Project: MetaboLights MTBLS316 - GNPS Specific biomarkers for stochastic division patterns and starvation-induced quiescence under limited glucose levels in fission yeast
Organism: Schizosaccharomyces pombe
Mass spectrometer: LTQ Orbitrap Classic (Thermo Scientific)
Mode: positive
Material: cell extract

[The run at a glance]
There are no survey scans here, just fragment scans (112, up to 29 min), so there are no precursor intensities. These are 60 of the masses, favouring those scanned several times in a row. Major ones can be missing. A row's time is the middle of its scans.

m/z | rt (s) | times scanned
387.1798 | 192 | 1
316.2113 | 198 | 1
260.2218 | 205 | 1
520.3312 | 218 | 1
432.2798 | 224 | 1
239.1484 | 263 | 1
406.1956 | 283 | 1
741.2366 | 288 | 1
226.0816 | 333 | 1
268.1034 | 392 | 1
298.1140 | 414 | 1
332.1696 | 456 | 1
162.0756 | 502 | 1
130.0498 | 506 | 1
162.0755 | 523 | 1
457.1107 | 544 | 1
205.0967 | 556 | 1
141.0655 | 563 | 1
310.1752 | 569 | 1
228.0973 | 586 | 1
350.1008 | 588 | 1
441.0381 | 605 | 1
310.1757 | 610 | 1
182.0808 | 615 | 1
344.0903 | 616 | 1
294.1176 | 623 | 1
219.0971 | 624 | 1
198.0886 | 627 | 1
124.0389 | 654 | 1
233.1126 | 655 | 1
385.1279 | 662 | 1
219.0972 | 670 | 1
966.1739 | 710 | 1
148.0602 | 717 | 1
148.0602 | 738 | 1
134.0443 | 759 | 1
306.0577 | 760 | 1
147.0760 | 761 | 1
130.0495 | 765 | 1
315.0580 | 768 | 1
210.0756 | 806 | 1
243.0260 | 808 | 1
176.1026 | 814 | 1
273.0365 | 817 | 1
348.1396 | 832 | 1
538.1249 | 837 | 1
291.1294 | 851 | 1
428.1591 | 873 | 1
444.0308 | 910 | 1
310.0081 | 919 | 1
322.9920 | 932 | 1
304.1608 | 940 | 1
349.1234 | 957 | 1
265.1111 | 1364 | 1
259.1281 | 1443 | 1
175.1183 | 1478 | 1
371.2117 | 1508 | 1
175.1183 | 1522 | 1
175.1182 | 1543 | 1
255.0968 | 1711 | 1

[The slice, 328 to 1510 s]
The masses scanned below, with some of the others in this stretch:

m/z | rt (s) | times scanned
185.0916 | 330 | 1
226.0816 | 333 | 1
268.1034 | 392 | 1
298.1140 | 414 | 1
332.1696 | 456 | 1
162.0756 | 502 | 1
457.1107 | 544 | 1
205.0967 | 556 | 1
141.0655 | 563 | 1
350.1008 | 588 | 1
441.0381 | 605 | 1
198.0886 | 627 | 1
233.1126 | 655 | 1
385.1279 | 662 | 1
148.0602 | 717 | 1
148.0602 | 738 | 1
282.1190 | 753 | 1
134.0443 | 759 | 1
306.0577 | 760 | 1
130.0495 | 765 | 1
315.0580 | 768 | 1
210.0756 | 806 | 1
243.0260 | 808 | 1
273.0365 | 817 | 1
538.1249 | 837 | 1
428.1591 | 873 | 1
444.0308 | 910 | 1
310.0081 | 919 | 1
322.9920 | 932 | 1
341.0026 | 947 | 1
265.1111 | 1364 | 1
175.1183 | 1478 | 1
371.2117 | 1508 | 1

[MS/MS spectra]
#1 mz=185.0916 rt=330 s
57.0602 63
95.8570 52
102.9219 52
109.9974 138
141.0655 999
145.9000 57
Likely formula C8H12N2O3 ([M+H]+, ion C8H13N2O3+).
Peak assignments: m/z 141.0655 C6H9N2O2+ (loss of C2H4O)

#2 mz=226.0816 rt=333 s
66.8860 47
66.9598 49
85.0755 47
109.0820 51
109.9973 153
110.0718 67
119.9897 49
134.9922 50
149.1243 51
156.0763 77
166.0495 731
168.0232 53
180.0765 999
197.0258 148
Likely formula C9H11N3O4 ([M+H]+, ion C9H12N3O4+). Class: Carboxylic acids and derivatives.
Peak assignments: m/z 85.0755 C4H9N2+ | m/z 109.9973 C3N3O2+ | m/z 110.0718 C5H8N3+ | m/z 156.0763 C6H10N3O2+ (loss of C3H2O2) | m/z 166.0495 C8H8NO3+ (loss of CH4N2O) | m/z 180.0765 C8H10N3O2+ (loss of CH2O2)
Possible structures for C9H11N3O4 [M+H]+ (probability): 3-(1H-imidazol-5-yl)-2-(2-oxopropanoylamino)propanoic acid, CC(=O)C(=O)NC(Cc1cnc[nH]1)C(=O)O (in silico): 0.12 | O=CCC(=O)NC(Cc1cnc[nH]1)C(=O)O (in silico): 0.05 | other: 0.83

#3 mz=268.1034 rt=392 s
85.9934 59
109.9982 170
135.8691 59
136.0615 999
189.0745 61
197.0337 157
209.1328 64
Likely formula C10H13N5O4 ([M+H]+, ion C10H14N5O4+).
Peak assignments: m/z 109.9982 C3N3O2+ | m/z 136.0615 C5H6N5+
Possible structures for C10H13N5O4 [M+H]+ (probability): Adenosine, Nc1ncnc2c1ncn2C1OC(CO)C(O)C1O: 0.26 | 2-(hydroxymethyl)-5-(2-imino-1H-purin-9-yl)oxolane-3,4-diol, N=c1nc2c(c[nH]1)ncn2C1OC(CO)C(O)C1O: 0.03 | other: 0.71

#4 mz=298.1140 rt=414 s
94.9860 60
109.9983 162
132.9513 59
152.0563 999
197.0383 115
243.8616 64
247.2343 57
Ion formula C11H16N5O5+; adduct and structure open.
Peak assignments: m/z 109.9983 C3N3O2+ | m/z 152.0563 C5H6N5O+

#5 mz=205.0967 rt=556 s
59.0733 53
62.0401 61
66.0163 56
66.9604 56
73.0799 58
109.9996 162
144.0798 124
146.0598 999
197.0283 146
Likely formula C11H12N2O2 ([M+H]+, ion C11H13N2O2+).
Peak assignments: m/z 144.0798 C10H10N+ (loss of CH3NO2) | m/z 146.0598 C9H8NO+ (loss of C2H5NO)
Possible structures for C11H12N2O2 [M+H]+ (probability): Tryptophan, NC(Cc1c[nH]c2ccccc12)C(=O)O: 0.38 | other: 0.62

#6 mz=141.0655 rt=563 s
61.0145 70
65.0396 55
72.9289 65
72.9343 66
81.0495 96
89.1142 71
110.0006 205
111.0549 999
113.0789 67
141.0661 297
Likely formula C6H8N2O2 ([M+H]+, ion C6H9N2O2+).
Peak assignments: m/z 111.0549 C5H7N2O+ (loss of CH2O) | m/z 141.0661 C6H9N2O2+ (precursor)

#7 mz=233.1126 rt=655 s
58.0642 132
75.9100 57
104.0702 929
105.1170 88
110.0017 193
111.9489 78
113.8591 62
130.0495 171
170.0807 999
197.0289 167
Likely formula C9H16N2O5 ([M+H]+, ion C9H17N2O5+). Class: Carboxylic acids and derivatives.
Peak assignments: m/z 58.0642 C3H8N+ | m/z 104.0702 C4H10NO2+ | m/z 130.0495 C5H8NO3+ | m/z 170.0807 C8H12NO3+ (loss of CH5NO2)
Possible structures for C9H16N2O5 [M+H]+ (probability): gamma-Glutamyl-2-aminobutyric acid, CCC(NC(=O)CCC(N)C(=O)O)C(=O)O: 0.12 | other: 0.88

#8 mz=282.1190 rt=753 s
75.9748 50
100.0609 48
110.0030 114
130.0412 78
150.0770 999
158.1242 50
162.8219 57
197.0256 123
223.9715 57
Ion formula C11H16N5O4+; adduct and structure open.
Peak assignments: m/z 150.0770 C6H8N5+

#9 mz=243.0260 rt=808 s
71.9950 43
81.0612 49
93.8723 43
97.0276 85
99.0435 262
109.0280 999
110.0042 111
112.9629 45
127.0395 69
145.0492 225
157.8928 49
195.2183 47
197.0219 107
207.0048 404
Ion formula C6H12O8P+; adduct and structure open.
Peak assignments: m/z 97.0276 C5H5O2+ | m/z 99.0435 C5H7O2+ | m/z 109.0280 C6H5O2+ | m/z 127.0395 C6H7O3+ | m/z 145.0492 C6H9O4+ (loss of H3PO4) | m/z 207.0048 C6H8O6P+ (loss of 2 H2O)

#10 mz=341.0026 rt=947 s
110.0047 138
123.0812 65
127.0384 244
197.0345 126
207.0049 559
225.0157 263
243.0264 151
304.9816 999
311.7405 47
Likely formula C6H14O12P2 ([M+H]+, ion C6H15O12P2+).
Peak assignments: m/z 127.0384 C6H7O3+ | m/z 243.0264 C6H12O8P+ (loss of H3PO4) | m/z 304.9816 C6H11O10P2+ (loss of 2 H2O)
Possible structures for C6H14O12P2 [M+H]+ (probability): Fosfructose, O=P(O)(O)OCC1OC(O)(COP(=O)(O)O)C(O)C1O: 0.38 | 1,6-di-O-phosphono-fructose, O=C(COP(=O)(O)O)C(O)C(O)C(O)COP(=O)(O)O: 0.14 | O=P(O)(O)OCC1OC(O)C(O)C(OP(=O)(O)O)C1O: 0.09 | glucose 1,6-bisphosphate, O=CC(OP(=O)(O)O)C(O)C(O)C(O)COP(=O)(O)O: 0.08 | O=P(O)(O)OCC1OC(O)(CO)C(OP(=O)(O)O)C1O: 0.06 | other: 0.25

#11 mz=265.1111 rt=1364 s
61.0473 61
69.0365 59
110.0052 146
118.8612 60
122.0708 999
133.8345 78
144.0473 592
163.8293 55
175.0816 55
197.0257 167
Ion formula C12H17N4OS+; adduct and structure open. Class: Diazines.
Peak assignments: m/z 110.0052 C5H4NS+ | m/z 122.0708 C6H8N3+ | m/z 144.0473 C6H10NOS+

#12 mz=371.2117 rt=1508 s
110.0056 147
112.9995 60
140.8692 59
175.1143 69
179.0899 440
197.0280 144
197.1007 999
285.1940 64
Ion formula C12H28N8NaO4+; adduct and structure open. Class: Carboxylic acids and derivatives.
Peak assignments: m/z 179.0899 C6H12N4NaO+ | m/z 197.1007 C6H14N4NaO2+

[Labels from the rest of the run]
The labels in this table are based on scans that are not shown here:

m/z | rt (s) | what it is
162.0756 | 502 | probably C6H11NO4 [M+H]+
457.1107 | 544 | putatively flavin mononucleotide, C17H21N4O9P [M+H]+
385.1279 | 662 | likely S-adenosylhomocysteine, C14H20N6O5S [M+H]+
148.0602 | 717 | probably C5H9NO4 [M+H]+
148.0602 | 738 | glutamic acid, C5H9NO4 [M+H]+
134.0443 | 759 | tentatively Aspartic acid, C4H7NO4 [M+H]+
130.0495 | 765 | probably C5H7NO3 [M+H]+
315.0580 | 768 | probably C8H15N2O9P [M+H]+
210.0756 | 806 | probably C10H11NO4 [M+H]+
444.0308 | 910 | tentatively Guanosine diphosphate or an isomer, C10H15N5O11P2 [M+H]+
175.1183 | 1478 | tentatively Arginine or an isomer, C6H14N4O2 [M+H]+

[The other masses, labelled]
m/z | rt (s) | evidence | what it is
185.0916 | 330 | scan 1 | probably C8H12N2O3 [M+H]+
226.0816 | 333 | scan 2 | probably C9H11N3O4 [M+H]+
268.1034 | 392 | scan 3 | probably C10H13N5O4 [M+H]+
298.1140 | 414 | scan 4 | C11H16N5O5+
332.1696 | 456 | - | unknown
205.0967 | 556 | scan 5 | probably C11H12N2O2 [M+H]+
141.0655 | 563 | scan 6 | probably C6H8N2O2 [M+H]+
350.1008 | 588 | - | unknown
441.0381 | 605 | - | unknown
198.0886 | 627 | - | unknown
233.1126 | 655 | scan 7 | probably C9H16N2O5 [M+H]+
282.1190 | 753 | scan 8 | C11H16N5O4+
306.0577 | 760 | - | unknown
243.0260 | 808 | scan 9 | C6H12O8P+
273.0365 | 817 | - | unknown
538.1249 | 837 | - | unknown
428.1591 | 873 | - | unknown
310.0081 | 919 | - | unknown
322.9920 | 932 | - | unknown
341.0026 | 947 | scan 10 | probably C6H14O12P2 [M+H]+
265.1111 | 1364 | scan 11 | C12H17N4OS+
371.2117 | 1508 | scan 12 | C12H28N8NaO4+